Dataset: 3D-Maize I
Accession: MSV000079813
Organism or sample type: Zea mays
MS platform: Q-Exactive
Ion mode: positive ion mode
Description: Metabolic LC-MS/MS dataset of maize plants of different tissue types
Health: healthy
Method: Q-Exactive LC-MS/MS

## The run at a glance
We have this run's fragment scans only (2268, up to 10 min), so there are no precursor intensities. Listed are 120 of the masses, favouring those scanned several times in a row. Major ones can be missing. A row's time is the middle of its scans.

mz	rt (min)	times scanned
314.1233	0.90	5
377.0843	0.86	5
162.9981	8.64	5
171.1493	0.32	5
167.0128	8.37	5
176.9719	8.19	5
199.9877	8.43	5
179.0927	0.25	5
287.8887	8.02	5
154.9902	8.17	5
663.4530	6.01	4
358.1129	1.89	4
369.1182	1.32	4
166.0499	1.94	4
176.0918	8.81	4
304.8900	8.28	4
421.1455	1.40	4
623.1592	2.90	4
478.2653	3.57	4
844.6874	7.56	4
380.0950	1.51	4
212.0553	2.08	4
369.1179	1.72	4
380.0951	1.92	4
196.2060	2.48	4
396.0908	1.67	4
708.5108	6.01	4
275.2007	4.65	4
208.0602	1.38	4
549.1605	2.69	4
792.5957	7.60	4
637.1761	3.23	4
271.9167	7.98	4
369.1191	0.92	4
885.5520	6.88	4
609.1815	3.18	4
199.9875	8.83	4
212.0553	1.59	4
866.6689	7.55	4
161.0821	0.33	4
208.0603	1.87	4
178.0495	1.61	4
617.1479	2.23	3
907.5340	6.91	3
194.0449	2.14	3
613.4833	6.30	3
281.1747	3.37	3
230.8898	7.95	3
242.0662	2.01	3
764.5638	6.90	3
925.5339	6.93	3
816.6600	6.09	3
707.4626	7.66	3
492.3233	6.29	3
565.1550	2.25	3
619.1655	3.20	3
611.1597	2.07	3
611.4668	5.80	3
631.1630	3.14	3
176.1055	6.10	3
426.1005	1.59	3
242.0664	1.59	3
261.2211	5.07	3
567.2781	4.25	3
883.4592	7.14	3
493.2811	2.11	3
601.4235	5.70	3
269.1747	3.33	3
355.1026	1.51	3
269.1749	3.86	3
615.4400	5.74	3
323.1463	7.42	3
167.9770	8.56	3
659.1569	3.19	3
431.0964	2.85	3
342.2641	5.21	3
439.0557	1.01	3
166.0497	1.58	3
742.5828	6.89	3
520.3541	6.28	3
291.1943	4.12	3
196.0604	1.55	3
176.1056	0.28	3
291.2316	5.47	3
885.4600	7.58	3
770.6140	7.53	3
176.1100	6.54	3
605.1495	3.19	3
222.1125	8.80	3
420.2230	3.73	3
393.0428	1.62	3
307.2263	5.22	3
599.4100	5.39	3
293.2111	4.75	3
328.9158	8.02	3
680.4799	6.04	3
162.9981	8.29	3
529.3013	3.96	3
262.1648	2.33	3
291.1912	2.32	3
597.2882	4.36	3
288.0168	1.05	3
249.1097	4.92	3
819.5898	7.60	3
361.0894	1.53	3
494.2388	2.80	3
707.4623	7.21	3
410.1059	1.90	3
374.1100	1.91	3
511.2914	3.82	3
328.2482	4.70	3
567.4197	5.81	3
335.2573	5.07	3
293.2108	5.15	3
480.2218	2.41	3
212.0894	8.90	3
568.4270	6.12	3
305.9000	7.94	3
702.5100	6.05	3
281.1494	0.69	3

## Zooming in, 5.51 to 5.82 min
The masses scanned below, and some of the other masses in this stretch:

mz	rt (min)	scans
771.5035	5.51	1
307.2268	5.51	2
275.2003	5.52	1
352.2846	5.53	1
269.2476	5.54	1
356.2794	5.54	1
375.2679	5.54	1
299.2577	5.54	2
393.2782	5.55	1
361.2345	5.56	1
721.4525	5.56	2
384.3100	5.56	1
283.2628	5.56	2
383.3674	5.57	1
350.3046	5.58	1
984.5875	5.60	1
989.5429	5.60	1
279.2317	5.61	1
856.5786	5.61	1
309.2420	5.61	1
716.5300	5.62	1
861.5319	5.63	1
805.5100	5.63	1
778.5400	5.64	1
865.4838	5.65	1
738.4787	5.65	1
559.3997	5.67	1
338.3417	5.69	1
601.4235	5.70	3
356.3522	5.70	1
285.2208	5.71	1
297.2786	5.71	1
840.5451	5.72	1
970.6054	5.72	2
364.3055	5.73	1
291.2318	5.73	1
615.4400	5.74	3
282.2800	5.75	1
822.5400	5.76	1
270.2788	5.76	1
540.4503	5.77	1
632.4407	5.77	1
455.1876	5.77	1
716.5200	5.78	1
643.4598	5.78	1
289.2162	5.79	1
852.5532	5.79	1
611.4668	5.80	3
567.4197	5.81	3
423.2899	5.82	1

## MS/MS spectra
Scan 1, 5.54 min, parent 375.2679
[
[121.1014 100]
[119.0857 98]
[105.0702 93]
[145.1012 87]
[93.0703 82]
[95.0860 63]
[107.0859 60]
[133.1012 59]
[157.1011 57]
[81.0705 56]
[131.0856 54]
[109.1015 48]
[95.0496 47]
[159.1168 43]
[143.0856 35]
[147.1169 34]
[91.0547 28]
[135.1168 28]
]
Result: Best ion formula, uncertain: C27H35O+.
Possible structures (probability):
  3-hydroxy-10'-apo-alpha-carotenal, CC(C=CC=O)=CC=CC=C(C)C=CC=C(C)C=CC1C(C)=CC(O)CC1(C)C as [M+H-H2O]+: 0.13
  CC(C=CC=O)=CC=CC=C(C)C=CC=C(C)C=CC1C(C)=CC=CC1(C)C as [M+H]+ (in silico): 0.09
  other: 0.78
Fragment ions:
  159.1168 C12H15+
  157.1011 C12H13+
  147.1169 C11H15+
  145.1012 C11H13+
  143.0856 C11H11+
  135.1168 C10H15+
  133.1012 C10H13+
  131.0856 C10H11+
  119.0857 C9H11+
  109.1015 C8H13+
  107.0859 C8H11+
  105.0702 C8H9+
  95.0860 C7H11+
  95.0496 C6H7O+
  93.0703 C7H9+
  91.0547 C7H7+
  81.0705 C6H9+

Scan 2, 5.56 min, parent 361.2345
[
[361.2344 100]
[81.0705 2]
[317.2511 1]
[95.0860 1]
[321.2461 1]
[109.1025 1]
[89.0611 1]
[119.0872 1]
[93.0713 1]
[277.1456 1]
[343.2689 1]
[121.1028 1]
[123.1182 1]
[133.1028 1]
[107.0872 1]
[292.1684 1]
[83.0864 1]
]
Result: Best ion formula, uncertain: C20H34NaO4+. This ion alone may not settle the call.

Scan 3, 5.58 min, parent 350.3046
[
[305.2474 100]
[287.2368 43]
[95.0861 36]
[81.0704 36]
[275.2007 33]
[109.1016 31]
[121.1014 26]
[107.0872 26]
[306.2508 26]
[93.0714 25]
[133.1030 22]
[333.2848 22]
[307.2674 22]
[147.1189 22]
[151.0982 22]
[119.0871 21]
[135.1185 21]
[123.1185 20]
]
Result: C22H40NO2+; most likely C22H36O2 as [M+NH4]+. No structure assigned.

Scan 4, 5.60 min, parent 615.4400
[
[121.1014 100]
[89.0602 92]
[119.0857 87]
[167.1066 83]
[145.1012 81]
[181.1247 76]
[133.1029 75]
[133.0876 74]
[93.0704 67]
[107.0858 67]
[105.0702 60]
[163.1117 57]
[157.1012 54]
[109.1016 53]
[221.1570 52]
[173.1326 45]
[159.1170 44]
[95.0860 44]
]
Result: Best ion formula, uncertain: C41H59O4+.
Fragment ions:
  173.1326 C13H17+
  167.1066 C10H15O2+
  163.1117 C11H15O+
  159.1170 C12H15+
  157.1012 C12H13+
  145.1012 C11H13+
  119.0857 C9H11+
  109.1016 C8H13+
  107.0858 C8H11+
  105.0702 C8H9+
  95.0860 C7H11+
  93.0704 C7H9+

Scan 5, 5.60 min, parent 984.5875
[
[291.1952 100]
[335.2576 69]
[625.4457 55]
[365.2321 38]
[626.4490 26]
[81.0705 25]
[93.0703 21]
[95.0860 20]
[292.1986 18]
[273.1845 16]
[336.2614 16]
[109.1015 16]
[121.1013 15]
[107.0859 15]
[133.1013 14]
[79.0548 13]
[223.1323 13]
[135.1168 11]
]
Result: Fragments with one fitting formula: 135.1168 C10H15+, 133.1013 C10H13+, 109.1015 C8H13+, 107.0859 C8H11+, 95.0860 C7H11+, 93.0703 C7H9+, 81.0705 C6H9+, 79.0548 C6H7+. Formula: undetermined. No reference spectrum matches.

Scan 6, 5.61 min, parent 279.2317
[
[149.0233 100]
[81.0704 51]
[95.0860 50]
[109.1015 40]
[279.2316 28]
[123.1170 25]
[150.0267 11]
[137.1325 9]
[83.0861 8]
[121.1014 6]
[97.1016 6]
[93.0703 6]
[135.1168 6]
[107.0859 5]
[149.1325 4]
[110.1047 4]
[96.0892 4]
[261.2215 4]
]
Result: Composition C18H31O2+; not identified further. Class: Fatty Acyls.
Fragment ions:
  279.2316 C18H31O2+ (precursor)
  149.1325 C11H17+
  137.1325 C10H17+
  135.1168 C10H15+
  123.1170 C9H15+
  109.1015 C8H13+
  107.0859 C8H11+
  97.1016 C7H13+
  95.0860 C7H11+
  93.0703 C7H9+
  83.0861 C6H11+
  81.0704 C6H9+

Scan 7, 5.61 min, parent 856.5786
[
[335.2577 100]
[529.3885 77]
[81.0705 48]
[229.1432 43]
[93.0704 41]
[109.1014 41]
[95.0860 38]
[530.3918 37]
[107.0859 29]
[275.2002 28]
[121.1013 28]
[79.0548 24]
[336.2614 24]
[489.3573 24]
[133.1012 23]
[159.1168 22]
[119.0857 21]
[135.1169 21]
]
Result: Fragments with one fitting formula: 159.1168 C12H15+, 135.1169 C10H15+, 133.1012 C10H13+, 119.0857 C9H11+, 109.1014 C8H13+, 107.0859 C8H11+, 95.0860 C7H11+, 93.0704 C7H9+, 81.0705 C6H9+, 79.0548 C6H7+. Formula: undetermined. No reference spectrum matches.

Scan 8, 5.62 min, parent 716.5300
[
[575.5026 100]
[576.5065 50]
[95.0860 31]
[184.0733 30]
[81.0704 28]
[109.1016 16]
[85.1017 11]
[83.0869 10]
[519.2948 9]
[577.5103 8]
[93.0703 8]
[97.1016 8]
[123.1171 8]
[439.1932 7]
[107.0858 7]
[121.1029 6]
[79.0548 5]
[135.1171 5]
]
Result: Fragments with one fitting formula: 135.1171 C10H15+, 123.1171 C9H15+, 109.1016 C8H13+, 107.0858 C8H11+, 97.1016 C7H13+, 95.0860 C7H11+, 93.0703 C7H9+, 85.1017 C6H13+, 81.0704 C6H9+, 79.0548 C6H7+. Formula: undetermined. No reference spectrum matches.

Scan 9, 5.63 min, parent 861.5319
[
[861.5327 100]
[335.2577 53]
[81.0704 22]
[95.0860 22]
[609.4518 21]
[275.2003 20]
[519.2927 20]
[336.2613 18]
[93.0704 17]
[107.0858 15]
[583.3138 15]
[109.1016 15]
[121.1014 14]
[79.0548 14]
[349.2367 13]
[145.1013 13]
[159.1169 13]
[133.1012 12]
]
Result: Fragments with one fitting formula: 159.1169 C12H15+, 145.1013 C11H13+, 133.1012 C10H13+, 109.1016 C8H13+, 107.0858 C8H11+, 95.0860 C7H11+, 93.0704 C7H9+, 81.0704 C6H9+, 79.0548 C6H7+. Formula: undetermined. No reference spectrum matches.

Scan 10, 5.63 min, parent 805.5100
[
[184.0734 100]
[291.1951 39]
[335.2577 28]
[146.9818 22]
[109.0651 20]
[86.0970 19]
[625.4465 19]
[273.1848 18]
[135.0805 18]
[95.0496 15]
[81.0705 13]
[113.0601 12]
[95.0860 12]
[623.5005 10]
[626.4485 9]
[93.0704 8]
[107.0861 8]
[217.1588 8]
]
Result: Losses from the precursor: C6H12O6 to 625.4465. Fragments with one fitting formula: 113.0601 C6H9O2+, 109.0651 C7H9O+, 107.0861 C8H11+, 95.0860 C7H11+, 95.0496 C6H7O+, 93.0704 C7H9+, 86.0970 C5H12N+, 81.0705 C6H9+. Formula: undetermined. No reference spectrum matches.

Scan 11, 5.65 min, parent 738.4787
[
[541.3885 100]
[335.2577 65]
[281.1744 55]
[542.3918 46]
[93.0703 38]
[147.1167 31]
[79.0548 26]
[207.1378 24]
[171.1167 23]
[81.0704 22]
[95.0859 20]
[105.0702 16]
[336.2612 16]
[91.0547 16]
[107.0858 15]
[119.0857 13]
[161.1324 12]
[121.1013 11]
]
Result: Best ion formula, uncertain: C40H68NO11+. This ion alone may not settle the call.
Fragment ions:
  541.3885 C34H53O5+
  335.2577 C21H35O3+
  281.1744 C16H25O4+
  207.1378 C13H19O2+
  171.1167 C13H15+
  161.1324 C12H17+
  147.1167 C11H15+
  119.0857 C9H11+
  107.0858 C8H11+
  105.0702 C8H9+
  95.0859 C7H11+
  93.0703 C7H9+
  91.0547 C7H7+
  81.0704 C6H9+
  79.0548 C6H7+

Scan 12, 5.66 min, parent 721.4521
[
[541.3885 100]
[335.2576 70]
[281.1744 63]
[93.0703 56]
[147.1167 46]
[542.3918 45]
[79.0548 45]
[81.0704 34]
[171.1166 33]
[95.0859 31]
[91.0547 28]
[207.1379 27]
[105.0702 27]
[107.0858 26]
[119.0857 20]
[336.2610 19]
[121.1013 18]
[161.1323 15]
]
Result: Best ion formula, uncertain: C40H65O11+. This ion alone may not settle the call.
Fragment ions:
  541.3885 C34H53O5+
  335.2576 C21H35O3+
  281.1744 C16H25O4+
  207.1379 C13H19O2+
  171.1166 C13H15+
  161.1323 C12H17+
  147.1167 C11H15+
  119.0857 C9H11+
  107.0858 C8H11+
  105.0702 C8H9+
  95.0859 C7H11+
  93.0703 C7H9+
  91.0547 C7H7+
  81.0704 C6H9+
  79.0548 C6H7+

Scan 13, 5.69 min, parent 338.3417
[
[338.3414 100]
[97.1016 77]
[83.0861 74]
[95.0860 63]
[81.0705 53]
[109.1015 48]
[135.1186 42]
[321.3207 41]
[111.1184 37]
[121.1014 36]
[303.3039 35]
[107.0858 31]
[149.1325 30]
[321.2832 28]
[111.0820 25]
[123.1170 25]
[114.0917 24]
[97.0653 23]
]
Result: C22H44NO+; most likely C22H43NO as [M+H]+. No structure assigned. Class: Fatty Acyls.
Fragment ions:
  338.3414 C22H44NO+ (precursor)
  303.3039 C22H39+ loss of H2O + NH3
  149.1325 C11H17+
  123.1170 C9H15+
  114.0917 C6H12NO+
  109.1015 C8H13+
  107.0858 C8H11+
  97.1016 C7H13+
  97.0653 C6H9O+
  95.0860 C7H11+
  83.0861 C6H11+
  81.0705 C6H9+

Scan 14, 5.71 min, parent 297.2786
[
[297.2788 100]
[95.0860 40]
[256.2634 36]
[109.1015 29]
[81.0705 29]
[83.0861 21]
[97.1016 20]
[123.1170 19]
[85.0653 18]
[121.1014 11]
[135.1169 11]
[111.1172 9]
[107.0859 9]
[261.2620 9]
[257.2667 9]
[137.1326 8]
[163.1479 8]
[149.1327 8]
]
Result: C19H37O2+; most likely C19H36O2 as [M+H]+. No structure assigned.
Fragment ions:
  297.2788 C19H37O2+ (precursor)
  163.1479 C12H19+
  149.1327 C11H17+
  137.1326 C10H17+
  135.1169 C10H15+
  123.1170 C9H15+
  111.1172 C8H15+
  109.1015 C8H13+
  107.0859 C8H11+
  97.1016 C7H13+
  95.0860 C7H11+
  85.0653 C5H9O+
  83.0861 C6H11+
  81.0705 C6H9+

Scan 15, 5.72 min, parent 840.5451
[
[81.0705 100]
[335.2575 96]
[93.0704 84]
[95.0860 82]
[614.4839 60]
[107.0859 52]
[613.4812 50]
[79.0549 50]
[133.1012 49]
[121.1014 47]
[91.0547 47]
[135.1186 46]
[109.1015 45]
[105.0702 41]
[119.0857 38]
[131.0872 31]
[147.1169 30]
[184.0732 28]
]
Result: Fragments with one fitting formula: 147.1169 C11H15+, 133.1012 C10H13+, 119.0857 C9H11+, 109.1015 C8H13+, 107.0859 C8H11+, 105.0702 C8H9+, 95.0860 C7H11+, 93.0704 C7H9+, 91.0547 C7H7+, 81.0705 C6H9+, 79.0549 C6H7+. Commonly read as 91.0547 (benzyl or tropylium), though other structures fit. Formula: undetermined. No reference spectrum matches.

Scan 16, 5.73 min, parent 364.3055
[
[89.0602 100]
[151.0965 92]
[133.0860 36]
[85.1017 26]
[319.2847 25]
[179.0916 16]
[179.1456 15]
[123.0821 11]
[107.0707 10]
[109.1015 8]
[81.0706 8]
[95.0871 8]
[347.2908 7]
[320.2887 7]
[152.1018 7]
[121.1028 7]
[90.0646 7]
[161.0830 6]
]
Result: [M+NH4]+ of C19H38O5; a weak lead is 2-[2-(2-dodecoxyethoxy)ethoxy]ethyl formate, CCCCCCCCCCCCOCCOCCOCCOC=O or something close to it.
Fragment ions:
  319.2847 C18H39O4+ loss of CH3NO
  179.0916 C7H15O5+
  151.0965 C6H15O4+
  109.1015 C8H13+
  107.0707 C4H11O3+
  85.1017 C6H13+
  81.0706 C6H9+

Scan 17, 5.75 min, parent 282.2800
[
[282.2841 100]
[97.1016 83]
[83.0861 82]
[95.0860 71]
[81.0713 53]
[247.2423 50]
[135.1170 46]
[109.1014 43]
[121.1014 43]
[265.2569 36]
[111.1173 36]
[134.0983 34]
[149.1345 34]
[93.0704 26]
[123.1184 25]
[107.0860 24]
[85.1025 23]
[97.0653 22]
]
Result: C18H36NO+; most likely C18H35NO as [M+H]+. No structure assigned. Class: Fatty Acyls.
Fragment ions:
  247.2423 C18H31+ loss of H2O + NH3
  135.1170 C10H15+
  111.1173 C8H15+
  109.1014 C8H13+
  107.0860 C8H11+
  97.1016 C7H13+
  97.0653 C6H9O+
  95.0860 C7H11+
  93.0704 C7H9+
  83.0861 C6H11+

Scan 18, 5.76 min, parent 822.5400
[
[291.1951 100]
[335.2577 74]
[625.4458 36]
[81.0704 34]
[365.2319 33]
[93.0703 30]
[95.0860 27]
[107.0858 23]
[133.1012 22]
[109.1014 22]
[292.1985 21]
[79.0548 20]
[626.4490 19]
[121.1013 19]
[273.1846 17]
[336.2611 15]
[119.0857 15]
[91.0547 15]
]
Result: C45H76NO12+; most likely C45H72O12 as [M+NH4]+. No structure assigned.
Fragment ions:
  626.4490 C31H64NO11+
  625.4458 C39H61O6+
  365.2319 C21H33O5+
  335.2577 C21H35O3+
  291.1951 C18H27O3+
  273.1846 C18H25O2+
  133.1012 C10H13+
  119.0857 C9H11+
  109.1014 C8H13+
  107.0858 C8H11+
  95.0860 C7H11+
  93.0703 C7H9+
  91.0547 C7H7+
  81.0704 C6H9+
  79.0548 C6H7+

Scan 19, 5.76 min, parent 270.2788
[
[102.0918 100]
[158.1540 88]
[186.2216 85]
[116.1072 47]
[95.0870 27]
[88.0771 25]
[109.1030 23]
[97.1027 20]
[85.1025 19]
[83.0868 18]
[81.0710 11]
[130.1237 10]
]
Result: Formula candidates: C17H36NO+ 0.85. If right, neutral C17H35NO, [M+H]+. Under C17H36NO+: peaks explained: 186.2216 C12H28N+, 158.1540 C9H20NO+, 130.1237 C7H16NO+, 116.1072 C6H14NO+, 102.0918 C5H12NO+, 81.0710 C6H9+. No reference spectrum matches.

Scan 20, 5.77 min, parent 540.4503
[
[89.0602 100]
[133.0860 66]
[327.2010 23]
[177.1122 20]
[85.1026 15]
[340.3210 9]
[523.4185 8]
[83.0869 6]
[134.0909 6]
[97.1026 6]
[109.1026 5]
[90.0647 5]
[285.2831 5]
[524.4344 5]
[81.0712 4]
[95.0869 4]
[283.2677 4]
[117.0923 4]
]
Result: C28H62NO8+; most likely C28H58O8 as [M+NH4]+. No structure assigned. This scan alone may not settle the call.
Possible structures for C28H58O8 [M+NH4]+ (probability):
  CCCCCCCCCCCCCCOCCOCCOCCOCCOCCOCCOCCO: 0.48
  other: 0.52
Fragment ions:
  327.2010 C14H31O8+

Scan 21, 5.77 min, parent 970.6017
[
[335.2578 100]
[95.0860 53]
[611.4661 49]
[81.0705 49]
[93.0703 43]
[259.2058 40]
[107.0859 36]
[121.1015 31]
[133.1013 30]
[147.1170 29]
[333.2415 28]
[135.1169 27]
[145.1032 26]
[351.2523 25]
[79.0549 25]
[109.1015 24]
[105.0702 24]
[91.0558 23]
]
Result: Fragments with one fitting formula: 147.1170 C11H15+, 135.1169 C10H15+, 133.1013 C10H13+, 109.1015 C8H13+, 107.0859 C8H11+, 105.0702 C8H9+, 95.0860 C7H11+, 93.0703 C7H9+, 81.0705 C6H9+, 79.0549 C6H7+. Formula: undetermined. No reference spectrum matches.

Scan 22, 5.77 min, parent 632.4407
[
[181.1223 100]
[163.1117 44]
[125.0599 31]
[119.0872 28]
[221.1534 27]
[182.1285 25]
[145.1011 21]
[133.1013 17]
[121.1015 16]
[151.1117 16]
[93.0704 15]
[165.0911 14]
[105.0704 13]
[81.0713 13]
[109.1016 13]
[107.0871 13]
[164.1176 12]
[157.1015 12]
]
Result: Fragments with one fitting formula: 157.1015 C12H13+, 145.1011 C11H13+, 133.1013 C10H13+, 109.1016 C8H13+, 105.0704 C8H9+, 93.0704 C7H9+. Formula: undetermined. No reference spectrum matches.

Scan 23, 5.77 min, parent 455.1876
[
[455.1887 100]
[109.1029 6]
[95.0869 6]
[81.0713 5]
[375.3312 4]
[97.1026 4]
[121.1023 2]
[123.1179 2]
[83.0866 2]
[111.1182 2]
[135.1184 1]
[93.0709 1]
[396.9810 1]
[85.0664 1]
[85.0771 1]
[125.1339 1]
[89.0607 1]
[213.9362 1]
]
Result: Best ion formula, uncertain: C20H32NaO10+. This ion alone may not settle the call.

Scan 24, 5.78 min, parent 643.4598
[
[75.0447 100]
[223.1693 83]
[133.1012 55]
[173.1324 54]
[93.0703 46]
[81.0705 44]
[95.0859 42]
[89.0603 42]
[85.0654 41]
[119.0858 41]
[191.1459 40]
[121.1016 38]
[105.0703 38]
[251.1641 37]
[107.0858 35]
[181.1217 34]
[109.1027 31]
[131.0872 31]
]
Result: Fragments with one fitting formula: 173.1324 C13H17+, 133.1012 C10H13+, 119.0858 C9H11+, 107.0858 C8H11+, 105.0703 C8H9+, 95.0859 C7H11+, 93.0703 C7H9+, 89.0603 C4H9O2+, 85.0654 C5H9O+, 81.0705 C6H9+, 75.0447 C3H7O2+. Commonly read as 89.0603 (polyethylene glycol unit), though other structures fit. Formula: undetermined. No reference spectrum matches.

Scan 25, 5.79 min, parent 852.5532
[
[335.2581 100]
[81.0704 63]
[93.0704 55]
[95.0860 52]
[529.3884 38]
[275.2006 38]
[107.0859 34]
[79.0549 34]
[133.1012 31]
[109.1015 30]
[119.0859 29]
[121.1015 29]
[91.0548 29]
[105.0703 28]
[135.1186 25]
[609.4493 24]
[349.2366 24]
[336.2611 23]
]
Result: A weak lead: PI 34:3, C43H77O13P, [M+NH4]+. The selected precursor is its M+2 isotope peak.

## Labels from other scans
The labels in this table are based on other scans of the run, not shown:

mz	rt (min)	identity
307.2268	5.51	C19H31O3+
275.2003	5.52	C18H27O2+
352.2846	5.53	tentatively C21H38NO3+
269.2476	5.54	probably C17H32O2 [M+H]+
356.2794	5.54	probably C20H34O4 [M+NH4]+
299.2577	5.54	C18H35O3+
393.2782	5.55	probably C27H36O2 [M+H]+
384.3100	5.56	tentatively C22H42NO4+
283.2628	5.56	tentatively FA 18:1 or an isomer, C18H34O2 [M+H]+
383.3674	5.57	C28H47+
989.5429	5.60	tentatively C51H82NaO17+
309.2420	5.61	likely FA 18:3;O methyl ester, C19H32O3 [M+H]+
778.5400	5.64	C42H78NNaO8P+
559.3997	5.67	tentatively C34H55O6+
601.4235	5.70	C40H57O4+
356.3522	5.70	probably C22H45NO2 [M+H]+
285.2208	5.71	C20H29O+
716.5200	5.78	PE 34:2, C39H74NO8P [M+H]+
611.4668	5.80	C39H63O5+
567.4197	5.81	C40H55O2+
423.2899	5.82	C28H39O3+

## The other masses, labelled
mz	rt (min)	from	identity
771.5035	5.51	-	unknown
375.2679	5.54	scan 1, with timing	probably [M+H-H2O]+ of the molecule that gives 393.2782 (C27H36O2)
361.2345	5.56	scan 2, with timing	probably [M+Na]+ of the molecule that gives 356.2794 (C20H34O4)
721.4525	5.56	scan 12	tentatively C40H65O11+
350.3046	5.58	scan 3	probably C22H36O2 [M+NH4]+
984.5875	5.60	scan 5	unknown
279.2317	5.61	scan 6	C18H31O2+
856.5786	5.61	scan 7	unknown
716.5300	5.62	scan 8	unknown
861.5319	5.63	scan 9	unknown
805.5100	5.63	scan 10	unknown
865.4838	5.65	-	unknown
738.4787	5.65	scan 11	tentatively C40H68NO11+
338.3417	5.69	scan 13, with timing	probably [M+H-H2O]+ of the molecule that gives 356.3522 (C22H45NO2)
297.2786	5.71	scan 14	probably C19H36O2 [M+H]+
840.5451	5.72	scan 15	unknown
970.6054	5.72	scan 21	unknown
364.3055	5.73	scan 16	tentatively 2-[2-(2-dodecoxyethoxy)ethoxy]ethyl formate or an isomer, C19H38O5 [M+NH4]+, usually a lab contaminant
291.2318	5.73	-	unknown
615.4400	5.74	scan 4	tentatively C41H59O4+
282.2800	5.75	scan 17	probably C18H35NO [M+H]+
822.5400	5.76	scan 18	probably C45H72O12 [M+NH4]+
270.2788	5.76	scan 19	unknown
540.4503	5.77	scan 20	probably C28H58O8 [M+NH4]+
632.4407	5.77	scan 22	unknown
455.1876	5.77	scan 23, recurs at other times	tentatively C20H32NaO10+ (perhaps background, or a peak's tail)
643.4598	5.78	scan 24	unknown
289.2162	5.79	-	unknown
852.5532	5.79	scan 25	perhaps an isotope peak of C43H81NO13P+

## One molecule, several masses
- At 5.54 min, 2 masses probably come from one molecule, C20H34O4: 356.2794 [M+NH4]+ and 361.2345 [M+Na]+.
- At 5.55 min, 2 masses probably come from one molecule, C27H36O2: 393.2782 [M+H]+ and 375.2679 [M+H-H2O]+.
- At 5.70 min, 2 masses probably come from one molecule, C22H45NO2: 356.3522 [M+H]+ and 338.3417 [M+H-H2O]+.